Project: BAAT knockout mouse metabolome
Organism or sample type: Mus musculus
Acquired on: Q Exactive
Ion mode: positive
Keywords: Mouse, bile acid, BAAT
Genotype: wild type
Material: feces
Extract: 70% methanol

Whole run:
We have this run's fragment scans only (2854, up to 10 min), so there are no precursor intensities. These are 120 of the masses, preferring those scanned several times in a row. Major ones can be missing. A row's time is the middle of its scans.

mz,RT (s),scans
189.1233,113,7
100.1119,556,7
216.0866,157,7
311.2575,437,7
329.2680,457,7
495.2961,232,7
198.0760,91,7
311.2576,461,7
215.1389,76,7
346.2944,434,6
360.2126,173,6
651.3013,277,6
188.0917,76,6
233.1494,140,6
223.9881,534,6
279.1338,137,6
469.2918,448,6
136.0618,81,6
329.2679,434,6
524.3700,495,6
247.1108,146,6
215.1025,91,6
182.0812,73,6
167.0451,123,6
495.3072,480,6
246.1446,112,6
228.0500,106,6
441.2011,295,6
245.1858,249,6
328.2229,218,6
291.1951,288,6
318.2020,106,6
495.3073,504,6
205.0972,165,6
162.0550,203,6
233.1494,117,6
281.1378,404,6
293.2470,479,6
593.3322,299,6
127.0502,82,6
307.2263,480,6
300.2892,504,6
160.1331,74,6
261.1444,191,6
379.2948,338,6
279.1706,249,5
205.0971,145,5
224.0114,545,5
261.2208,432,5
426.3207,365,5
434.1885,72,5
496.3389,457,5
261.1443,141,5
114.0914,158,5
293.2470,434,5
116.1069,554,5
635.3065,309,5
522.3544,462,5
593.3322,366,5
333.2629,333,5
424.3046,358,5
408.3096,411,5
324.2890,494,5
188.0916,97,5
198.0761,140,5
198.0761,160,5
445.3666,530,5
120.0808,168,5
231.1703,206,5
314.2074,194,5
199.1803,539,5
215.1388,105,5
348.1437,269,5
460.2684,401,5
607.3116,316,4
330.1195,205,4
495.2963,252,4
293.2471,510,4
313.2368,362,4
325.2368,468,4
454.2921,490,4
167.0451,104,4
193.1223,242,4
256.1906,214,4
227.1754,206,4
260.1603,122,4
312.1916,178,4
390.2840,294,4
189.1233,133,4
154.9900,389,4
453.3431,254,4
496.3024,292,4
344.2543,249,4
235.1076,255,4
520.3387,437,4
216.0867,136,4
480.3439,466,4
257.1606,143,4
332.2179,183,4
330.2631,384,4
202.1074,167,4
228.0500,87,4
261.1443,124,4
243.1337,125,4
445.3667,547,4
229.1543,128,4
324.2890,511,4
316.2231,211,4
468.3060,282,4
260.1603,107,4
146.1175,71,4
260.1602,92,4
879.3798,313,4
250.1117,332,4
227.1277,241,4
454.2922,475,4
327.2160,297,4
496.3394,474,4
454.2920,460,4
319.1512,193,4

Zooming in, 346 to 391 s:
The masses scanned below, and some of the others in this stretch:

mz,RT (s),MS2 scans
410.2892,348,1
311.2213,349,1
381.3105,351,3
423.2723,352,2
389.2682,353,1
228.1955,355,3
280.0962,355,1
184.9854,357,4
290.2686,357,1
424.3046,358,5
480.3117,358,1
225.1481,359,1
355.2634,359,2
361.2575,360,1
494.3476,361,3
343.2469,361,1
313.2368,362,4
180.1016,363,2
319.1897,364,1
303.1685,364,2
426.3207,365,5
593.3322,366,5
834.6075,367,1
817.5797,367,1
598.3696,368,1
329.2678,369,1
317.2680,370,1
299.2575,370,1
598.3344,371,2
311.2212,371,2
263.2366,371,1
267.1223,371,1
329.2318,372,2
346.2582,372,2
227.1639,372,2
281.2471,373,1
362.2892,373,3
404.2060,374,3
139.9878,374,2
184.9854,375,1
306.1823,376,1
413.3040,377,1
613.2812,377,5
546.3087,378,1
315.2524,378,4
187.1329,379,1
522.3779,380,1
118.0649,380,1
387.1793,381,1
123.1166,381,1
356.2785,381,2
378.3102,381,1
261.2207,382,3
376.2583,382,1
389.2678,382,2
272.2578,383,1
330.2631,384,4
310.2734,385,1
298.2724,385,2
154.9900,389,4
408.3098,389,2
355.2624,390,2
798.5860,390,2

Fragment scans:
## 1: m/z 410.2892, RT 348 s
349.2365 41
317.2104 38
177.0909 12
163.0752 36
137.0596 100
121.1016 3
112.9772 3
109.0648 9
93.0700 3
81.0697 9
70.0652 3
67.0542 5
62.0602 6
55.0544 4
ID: Composition C23H40NO5+; not identified further. A better scan would help confirm this.
Fragment ions:
m/z 349.2365 C21H33O4+ loss of C2H7NO
m/z 317.2104 C20H29O3+
m/z 177.0909 C11H13O2+
m/z 163.0752 C10H11O2+
m/z 137.0596 C8H9O2+
m/z 109.0648 C7H9O+
m/z 81.0697 C6H9+
m/z 67.0542 C5H7+
m/z 62.0602 C2H8NO+

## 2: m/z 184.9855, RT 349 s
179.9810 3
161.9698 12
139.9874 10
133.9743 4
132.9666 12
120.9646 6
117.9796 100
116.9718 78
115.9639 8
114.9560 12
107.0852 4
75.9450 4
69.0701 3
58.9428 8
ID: Likely inorganic or metal-containing ion.

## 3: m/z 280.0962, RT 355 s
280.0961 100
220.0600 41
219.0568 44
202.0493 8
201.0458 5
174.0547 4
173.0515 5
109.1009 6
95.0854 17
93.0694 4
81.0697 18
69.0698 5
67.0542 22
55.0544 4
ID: Mass differences fit C6H6 to 202.0493. Small ions: 109.1009 C8H13+, 95.0854 C7H11+, 93.0694 C7H9+, 81.0697 C6H9+, 69.0698 C5H9+, 67.0542 C5H7+, 55.0544 C4H7+.

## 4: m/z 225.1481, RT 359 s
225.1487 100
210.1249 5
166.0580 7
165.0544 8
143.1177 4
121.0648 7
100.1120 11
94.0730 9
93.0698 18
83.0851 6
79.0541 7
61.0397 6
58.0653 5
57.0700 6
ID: C13H21O3+; most likely C13H20O3 as [M+H]+. No structure assigned.
Fragment ions:
m/z 225.1487 C13H21O3+ precursor
m/z 210.1249 C12H18O3+•
m/z 121.0648 C8H9O+ loss of C5H12O2
m/z 93.0698 C7H9+ loss of C6H12O3
m/z 83.0851 C6H11+ loss of C7H10O3
m/z 79.0541 C6H7+ loss of C7H14O3
m/z 57.0700 C4H9+ loss of C9H12O3

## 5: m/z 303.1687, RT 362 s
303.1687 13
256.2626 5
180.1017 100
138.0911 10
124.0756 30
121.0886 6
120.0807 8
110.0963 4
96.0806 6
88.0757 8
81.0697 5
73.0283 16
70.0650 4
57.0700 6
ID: C17H23N2O3+; most likely C17H22N2O3 as [M+H]+. No structure assigned.
Fragment ions:
m/z 303.1687 C17H23N2O3+ precursor
m/z 180.1017 C10H14NO2+ loss of C7H9NO
m/z 138.0911 C8H12NO+ loss of C9H11NO2
m/z 124.0756 C7H10NO+ loss of C10H13NO2
m/z 120.0807 C8H10N+ loss of C9H13NO3
m/z 96.0806 C6H10N+
m/z 88.0757 C4H10NO+
m/z 81.0697 C6H9+
m/z 73.0283 C3H5O2+
m/z 57.0700 C4H9+

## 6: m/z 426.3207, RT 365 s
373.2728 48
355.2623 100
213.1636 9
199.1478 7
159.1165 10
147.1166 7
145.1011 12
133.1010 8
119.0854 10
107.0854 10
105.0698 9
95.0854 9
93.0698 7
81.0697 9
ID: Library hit: cholic acid; C24H40O5; [M+NH4]+; CC(CCC(=O)O)C1CCC2C3C(O)CC4CC(O)CCC4(C)C3CC(O)C12C.
Fragment ions:
m/z 373.2728 C24H37O3+ loss of 2 H2O + NH3
m/z 355.2623 C24H35O2+
m/z 213.1636 C16H21+
m/z 199.1478 C15H19+
m/z 159.1165 C12H15+
m/z 147.1166 C11H15+
m/z 145.1011 C11H13+
m/z 133.1010 C10H13+
m/z 119.0854 C9H11+
m/z 107.0854 C8H11+
m/z 105.0698 C8H9+
m/z 95.0854 C7H11+
m/z 93.0698 C7H9+
m/z 81.0697 C6H9+

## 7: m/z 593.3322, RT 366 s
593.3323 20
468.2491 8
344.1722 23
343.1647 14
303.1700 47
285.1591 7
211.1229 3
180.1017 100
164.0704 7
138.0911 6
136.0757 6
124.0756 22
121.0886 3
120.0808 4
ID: Likely Urobilinogen, CCC1=C(C)C(Cc2[nH]c(Cc3[nH]c(CC4NC(=O)C(C)=C4CC)c(C)c3CCC(=O)O)c(CCC(=O)O)c2C)NC1=O (C33H44N4O6, [M+H]+).
Possible structures for C33H44N4O6 [M+H]+ (probability):
Urobilinogen, CCC1=C(C)C(Cc2[nH]c(Cc3[nH]c(CC4NC(=O)C(C)=C4CC)c(C)c3CCC(=O)O)c(CCC(=O)O)c2C)NC1=O (0.71)
CCC1=C(C)C(Cc2[nH]c(Cc3[nH]c(CC4NC(=O)C(CC)=C4C)c(C)c3CCC(=O)O)c(CCC(=O)O)c2C)NC1=O (0.06)
something else (0.23)
Fragment ions:
m/z 593.3323 C33H45N4O6+ precursor
m/z 468.2491 C26H34N3O5+ loss of C7H11NO
m/z 344.1722 C19H24N2O4+•
m/z 343.1647 C19H23N2O4+
m/z 303.1700 C17H23N2O3+
m/z 285.1591 C17H21N2O2+
m/z 180.1017 C10H14NO2+
m/z 164.0704 C9H10NO2+
m/z 138.0911 C8H12NO+
m/z 136.0757 C8H10NO+
m/z 124.0756 C7H10NO+
m/z 120.0808 C8H10N+

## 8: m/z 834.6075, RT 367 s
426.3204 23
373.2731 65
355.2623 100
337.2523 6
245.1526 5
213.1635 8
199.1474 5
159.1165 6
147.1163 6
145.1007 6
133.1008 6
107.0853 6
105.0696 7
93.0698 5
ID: Appears at about the same time as scan 6, and together they fit one molecule, C24H40O5, as [M+NH4]+ there and [2M+NH4]+ here. [2M+NH4]+ of C24H40O5; best candidate, uncertain: cholic acid, CC(CCC(=O)O)C1CCC2C3C(O)CC4CC(O)CCC4(C)C3CC(O)C12C. Class: Steroids and steroid derivatives. This ion alone may not settle the call.
Fragment ions:
m/z 426.3204 C24H44NO5+
m/z 373.2731 C24H37O3+
m/z 355.2623 C24H35O2+
m/z 337.2523 C24H33O+
m/z 245.1526 C16H21O2+
m/z 213.1635 C16H21+
m/z 199.1474 C15H19+
m/z 159.1165 C12H15+
m/z 147.1163 C11H15+
m/z 145.1007 C11H13+
m/z 133.1008 C10H13+
m/z 107.0853 C8H11+
m/z 105.0696 C8H9+
m/z 93.0698 C7H9+

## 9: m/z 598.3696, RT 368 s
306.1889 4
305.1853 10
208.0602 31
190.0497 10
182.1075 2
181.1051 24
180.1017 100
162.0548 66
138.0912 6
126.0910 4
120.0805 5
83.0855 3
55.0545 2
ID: Small ions: 138.0912 C8H12NO+, 120.0805 C8H10N+.

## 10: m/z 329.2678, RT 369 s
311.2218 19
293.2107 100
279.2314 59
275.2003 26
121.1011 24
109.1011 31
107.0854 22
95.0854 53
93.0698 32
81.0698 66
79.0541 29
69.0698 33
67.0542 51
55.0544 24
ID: C19H37O4+; most likely C19H36O4 as [M+H]+. No structure assigned.
Fragment ions:
m/z 279.2314 C18H31O2+
m/z 121.1011 C9H13+
m/z 109.1011 C8H13+
m/z 107.0854 C8H11+
m/z 95.0854 C7H11+
m/z 93.0698 C7H9+
m/z 81.0698 C6H9+
m/z 79.0541 C6H7+
m/z 69.0698 C5H9+
m/z 67.0542 C5H7+
m/z 55.0544 C4H7+

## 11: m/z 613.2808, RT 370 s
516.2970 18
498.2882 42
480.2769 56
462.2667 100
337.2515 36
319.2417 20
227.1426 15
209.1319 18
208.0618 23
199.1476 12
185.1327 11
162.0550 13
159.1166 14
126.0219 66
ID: Composition C26H49N2O10S2+; not identified further.
Fragment ions:
m/z 516.2970 C26H46NO7S+ loss of H3NO3S
m/z 227.1426 C16H19O+
m/z 199.1476 C15H19+
m/z 185.1327 C14H17+
m/z 162.0550 C9H8NO2+
m/z 159.1166 C12H15+
m/z 126.0219 C2H8NO3S+

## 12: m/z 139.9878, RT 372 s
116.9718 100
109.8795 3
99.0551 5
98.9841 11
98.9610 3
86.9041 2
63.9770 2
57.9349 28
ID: Likely inorganic or metal-containing ion. A better scan would help confirm this.

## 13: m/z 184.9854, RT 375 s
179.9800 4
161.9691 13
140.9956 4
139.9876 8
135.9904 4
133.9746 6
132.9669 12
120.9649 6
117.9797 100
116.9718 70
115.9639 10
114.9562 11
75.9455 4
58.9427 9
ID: Likely inorganic or metal-containing ion.

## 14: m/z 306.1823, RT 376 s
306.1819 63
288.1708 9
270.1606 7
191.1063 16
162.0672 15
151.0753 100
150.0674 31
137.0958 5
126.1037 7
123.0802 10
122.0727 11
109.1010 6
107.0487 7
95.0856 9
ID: Tentative formulas, best first: C14H29NO4P+ 0.12. Small ions: 137.0958 C9H13O+, 123.0802 C8H11O+, 109.1010 C8H13+, 107.0487 C7H7O+, 95.0856 C7H11+.

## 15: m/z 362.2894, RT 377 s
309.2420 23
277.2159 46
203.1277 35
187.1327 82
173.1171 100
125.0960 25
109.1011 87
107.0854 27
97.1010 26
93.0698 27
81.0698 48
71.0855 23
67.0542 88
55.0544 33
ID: C19H40NO5+; most likely C19H36O5 as [M+NH4]+. No structure assigned.
Fragment ions:
m/z 309.2420 C19H33O3+ loss of 2 H2O + NH3
m/z 277.2159 C18H29O2+
m/z 203.1277 C10H19O4+ loss of C9H21NO
m/z 187.1327 C10H19O3+ loss of C9H21NO2
m/z 173.1171 C9H17O3+ loss of C10H23NO2
m/z 125.0960 C8H13O+
m/z 109.1011 C8H13+
m/z 107.0854 C8H11+
m/z 97.1010 C7H13+
m/z 93.0698 C7H9+
m/z 81.0698 C6H9+
m/z 71.0855 C5H11+
m/z 67.0542 C5H7+
m/z 55.0544 C4H7+

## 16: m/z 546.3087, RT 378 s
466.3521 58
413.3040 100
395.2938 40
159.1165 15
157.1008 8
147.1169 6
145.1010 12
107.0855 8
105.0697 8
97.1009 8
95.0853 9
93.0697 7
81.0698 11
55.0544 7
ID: Composition C27H48NO8S+; not identified further.

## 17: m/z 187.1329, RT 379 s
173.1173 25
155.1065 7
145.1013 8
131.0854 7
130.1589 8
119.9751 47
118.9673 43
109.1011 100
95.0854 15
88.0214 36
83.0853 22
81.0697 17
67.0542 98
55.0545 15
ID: C10H19O3+; most likely C10H18O3 as [M+H]+. No structure assigned.
Possible structures for C10H18O3 [M+H]+ (probability):
Methyl 9-oxononanoate, COC(=O)CCCCCCCC=O (0.06)
methyl 2-formyloctanoate, CCCCCCC(C=O)C(=O)OC (0.04)
something else (0.90)
Fragment ions:
m/z 173.1173 C9H17O3+ loss of CH2
m/z 155.1065 C9H15O2+ loss of CH4O
m/z 109.1011 C8H13+ loss of C2H6O3
m/z 95.0854 C7H11+ loss of C3H8O3
m/z 83.0853 C6H11+ loss of C4H8O3
m/z 81.0697 C6H9+ loss of C4H10O3
m/z 67.0542 C5H7+ loss of C5H12O3
m/z 55.0545 C4H7+ loss of C6H12O3

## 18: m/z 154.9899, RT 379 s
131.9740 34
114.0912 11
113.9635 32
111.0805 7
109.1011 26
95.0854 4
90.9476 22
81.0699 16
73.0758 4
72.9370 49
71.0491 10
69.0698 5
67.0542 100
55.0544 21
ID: Probably not a sample metabolite as such: iron adduct ion, FeC4H7N2O+.

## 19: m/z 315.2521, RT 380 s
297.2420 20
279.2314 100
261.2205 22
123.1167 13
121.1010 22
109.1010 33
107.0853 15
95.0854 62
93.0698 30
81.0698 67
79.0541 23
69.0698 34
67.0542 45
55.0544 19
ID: Tentatively the lipid FA 18:1;O2 (C18H34O4, [M+H]+).
Fragment ions:
m/z 297.2420 C18H33O3+ loss of H2O
m/z 279.2314 C18H31O2+ loss of 2 H2O
m/z 261.2205 C18H29O+ loss of 3 H2O
m/z 123.1167 C9H15+ loss of C9H20O4
m/z 121.1010 C9H13+
m/z 109.1010 C8H13+
m/z 107.0853 C8H11+
m/z 95.0854 C7H11+
m/z 93.0698 C7H9+
m/z 81.0698 C6H9+
m/z 79.0541 C6H7+
m/z 69.0698 C5H9+
m/z 67.0542 C5H7+
m/z 55.0544 C4H7+

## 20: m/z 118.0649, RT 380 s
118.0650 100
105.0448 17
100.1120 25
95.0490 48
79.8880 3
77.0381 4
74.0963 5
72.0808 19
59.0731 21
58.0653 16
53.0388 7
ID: Composition C8H8N+; not identified further.

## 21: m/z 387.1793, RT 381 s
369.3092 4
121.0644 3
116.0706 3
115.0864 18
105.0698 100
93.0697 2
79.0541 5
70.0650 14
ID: Small ions: 115.0864 C5H11N2O+, 105.0698 C8H9+, 79.0541 C6H7+, 70.0650 C4H8N+.

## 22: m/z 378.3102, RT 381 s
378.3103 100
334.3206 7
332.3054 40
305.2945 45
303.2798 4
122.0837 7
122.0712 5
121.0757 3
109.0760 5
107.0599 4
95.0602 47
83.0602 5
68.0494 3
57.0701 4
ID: Composition C22H40N3O2+; not identified further. A better scan would help confirm this.
Possible structures for C22H39N3O2 [M+H]+ (probability):
CCCCCCC=CCCCCCCCCNC(Cc1cnc[nH]1)C(=O)O (in silico) (0.06)
CCCCCCCCCCCCCCCC1NC(C(=O)O)Cc2[nH]cnc21 (in silico) (0.05)
something else (0.89)
Fragment ions:
m/z 378.3103 C22H40N3O2+ precursor
m/z 334.3206 C21H40N3+ loss of CO2
m/z 332.3054 C21H38N3+ loss of CH2O2
m/z 305.2945 C20H37N2+ loss of C2H3NO2
m/z 303.2798 C20H35N2+ loss of C2H5NO2
m/z 122.0837 C7H10N2+•
m/z 122.0712 C6H8N3+
m/z 121.0757 C7H9N2+
m/z 109.0760 C6H9N2+
m/z 107.0599 C6H7N2+
m/z 95.0602 C5H7N2+
m/z 83.0602 C4H7N2+
m/z 68.0494 C4H6N+
m/z 57.0701 C4H9+

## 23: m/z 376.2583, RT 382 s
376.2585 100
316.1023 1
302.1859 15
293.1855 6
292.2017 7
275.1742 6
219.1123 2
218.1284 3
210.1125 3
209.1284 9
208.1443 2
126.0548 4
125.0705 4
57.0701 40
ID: Likely CC(C)(C)C(=O)Nc1cc(NC(=O)C(C)(C)C)cc(NC(=O)C(C)(C)C)c1 (C21H33N3O3, [M+H]+).
Possible structures for C21H33N3O3 [M+H]+ (probability):
CC(C)(C)C(=O)Nc1cc(NC(=O)C(C)(C)C)cc(NC(=O)C(C)(C)C)c1 (0.75)
something else (0.25)
Fragment ions:
m/z 376.2585 C21H34N3O3+ precursor
m/z 302.1859 C17H24N3O2+ loss of C4H10O
m/z 293.1855 C16H25N2O3+ loss of C5H9N
m/z 292.2017 C16H26N3O2+ (piece *Nc1cc(NC(=O)C(C)(C)C)cc(NC(=O)C(C)(C)C)c1)
m/z 275.1742 C16H23N2O2+ (piece *c1cc(NC(=O)C(C)(C)C)cc(NC(=O)C(C)(C)C)c1)
m/z 219.1123 C12H15N2O2+ loss of C9H19NO
m/z 218.1284 C12H16N3O+ loss of C9H18O2
m/z 210.1125 C11H16NO3+ loss of C10H18N2
m/z 209.1284 C11H17N2O2+ loss of C10H17NO
m/z 126.0548 C6H8NO2+
m/z 125.0705 C6H9N2O+
m/z 57.0701 C4H9+ (piece *C(C)(C)C)

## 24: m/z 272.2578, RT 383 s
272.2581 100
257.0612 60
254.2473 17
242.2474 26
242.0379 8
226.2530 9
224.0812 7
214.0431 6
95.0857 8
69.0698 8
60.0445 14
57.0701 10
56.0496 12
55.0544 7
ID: Tentative composition C16H34NO2+.
Possible structures for C16H33NO2 [M+H]+ (probability):
3-dehydrohexadecasphinganine, CCCCCCCCCCCCCC(=O)C(N)CO (0.12)
something else (0.88)
Fragment ions:
m/z 272.2581 C16H34NO2+ precursor
m/z 254.2473 C16H32NO+ loss of H2O
m/z 242.2474 C15H32NO+ loss of CH2O
m/z 226.2530 C15H32N+ loss of CH2O2
m/z 95.0857 C7H11+
m/z 69.0698 C5H9+
m/z 60.0445 C2H6NO+
m/z 57.0701 C4H9+
m/z 56.0496 C3H6N+
m/z 55.0544 C4H7+

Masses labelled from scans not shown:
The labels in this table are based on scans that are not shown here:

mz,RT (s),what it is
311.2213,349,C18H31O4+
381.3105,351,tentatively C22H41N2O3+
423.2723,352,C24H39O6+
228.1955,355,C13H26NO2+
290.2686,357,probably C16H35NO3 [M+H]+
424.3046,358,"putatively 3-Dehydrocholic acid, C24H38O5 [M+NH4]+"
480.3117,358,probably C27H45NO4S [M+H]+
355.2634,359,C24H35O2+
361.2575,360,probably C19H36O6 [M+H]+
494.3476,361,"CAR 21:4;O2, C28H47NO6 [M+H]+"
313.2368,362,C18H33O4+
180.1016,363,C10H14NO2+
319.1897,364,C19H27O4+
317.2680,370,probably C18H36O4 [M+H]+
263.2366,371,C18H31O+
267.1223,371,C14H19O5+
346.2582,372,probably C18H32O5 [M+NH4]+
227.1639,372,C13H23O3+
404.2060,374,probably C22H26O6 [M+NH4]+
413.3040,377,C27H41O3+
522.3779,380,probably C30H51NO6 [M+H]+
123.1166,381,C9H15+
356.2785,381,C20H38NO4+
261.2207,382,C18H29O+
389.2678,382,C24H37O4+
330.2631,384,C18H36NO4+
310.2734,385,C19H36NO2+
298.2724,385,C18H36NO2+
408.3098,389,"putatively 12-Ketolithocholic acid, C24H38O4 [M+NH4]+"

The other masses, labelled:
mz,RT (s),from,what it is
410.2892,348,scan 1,probably C23H40NO5+
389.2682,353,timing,probably [M+H-H2O]+ of the molecule that gives 424.3046 (putatively 3-Dehydrocholic acid)
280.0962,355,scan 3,not assigned
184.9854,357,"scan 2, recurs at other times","probably an inorganic or metal-containing ion (perhaps background, or a peak's tail)"
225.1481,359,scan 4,probably C13H20O3 [M+H]+
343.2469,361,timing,probably [M+H-H2O]+ of the molecule that gives 361.2575 (C19H36O6)
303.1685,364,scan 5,probably C17H22N2O3 [M+H]+
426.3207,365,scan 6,"putatively cholic acid, C24H40O5 [M+NH4]+"
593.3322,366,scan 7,"likely Urobilinogen, C33H44N4O6 [M+H]+"
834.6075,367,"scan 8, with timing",probably [2M+NH4]+ of the molecule that gives 426.3207 (putatively cholic acid)
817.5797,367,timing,probably [2M+H]+ of the molecule that gives 426.3207 (putatively cholic acid)
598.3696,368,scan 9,not assigned
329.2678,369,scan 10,probably C19H36O4 [M+H]+
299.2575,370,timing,probably [M+H-H2O]+ of the molecule that gives 317.2680 (C18H36O4)
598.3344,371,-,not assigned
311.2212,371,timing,probably [M+H-H2O]+ of the molecule that gives 346.2582 (C18H32O5)
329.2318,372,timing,probably [M+H]+ of the molecule that gives 346.2582 (C18H32O5)
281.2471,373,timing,probably [M+H-2H2O]+ of the molecule that gives 317.2680 (C18H36O4)
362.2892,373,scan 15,probably C19H36O5 [M+NH4]+
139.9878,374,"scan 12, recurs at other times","probably an inorganic or metal-containing ion (perhaps background, or a peak's tail)"
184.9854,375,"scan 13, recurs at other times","probably an inorganic or metal-containing ion (perhaps background, or a peak's tail)"
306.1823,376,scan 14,not assigned
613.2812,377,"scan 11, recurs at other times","C26H49N2O10S2+ (perhaps background, or a peak's tail)"
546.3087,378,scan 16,probably C27H48NO8S+
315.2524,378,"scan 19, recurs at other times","tentatively FA 18:1;O2, C18H34O4 [M+H]+ (perhaps background, or a peak's tail)"
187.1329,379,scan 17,probably C10H18O3 [M+H]+
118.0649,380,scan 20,probably C8H8N+
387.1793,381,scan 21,not assigned
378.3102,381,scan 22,probably C22H40N3O2+
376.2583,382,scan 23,"likely CC(C)(C)C(=O)Nc1cc(NC(=O)C(C)(C)C)cc(NC(=O)C(C)(C)C)c1, C21H33N3O3 [M+H]+, usually a lab contaminant"
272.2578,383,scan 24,tentatively C16H34NO2+
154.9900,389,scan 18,probably an iron adduct ion
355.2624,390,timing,probably [M+H-2H2O]+ of the molecule that gives 408.3098 (putatively 12-Ketolithocholic acid)
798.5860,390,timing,probably [2M+NH4]+ of the molecule that gives 408.3098 (putatively 12-Ketolithocholic acid)

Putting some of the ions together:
- At 358 s, 2 masses probably come from one molecule, putatively 3-Dehydrocholic acid (C24H38O5): 424.3046 [M+NH4]+ and 389.2682 [M+H-H2O]+.
- At 360 s, 2 masses probably come from one molecule, C19H36O6: 361.2575 [M+H]+ and 343.2469 [M+H-H2O]+.
- At 365 s, 3 masses probably come from one molecule, putatively cholic acid (C24H40O5): 426.3207 [M+NH4]+, 817.5797 [2M+H]+ and 834.6075 [2M+NH4]+.
- At 370 s, 3 masses probably come from one molecule, C18H36O4: 317.2680 [M+H]+, 299.2575 [M+H-H2O]+ and 281.2471 [M+H-2H2O]+.
- At 372 s, 3 masses probably come from one molecule, C18H32O5: 346.2582 [M+NH4]+, 329.2318 [M+H]+ and 311.2212 [M+H-H2O]+.
- At 389 s, 3 masses probably come from one molecule, putatively 12-Ketolithocholic acid (C24H38O4): 408.3098 [M+NH4]+, 355.2624 [M+H-2H2O]+ and 798.5860 [2M+NH4]+.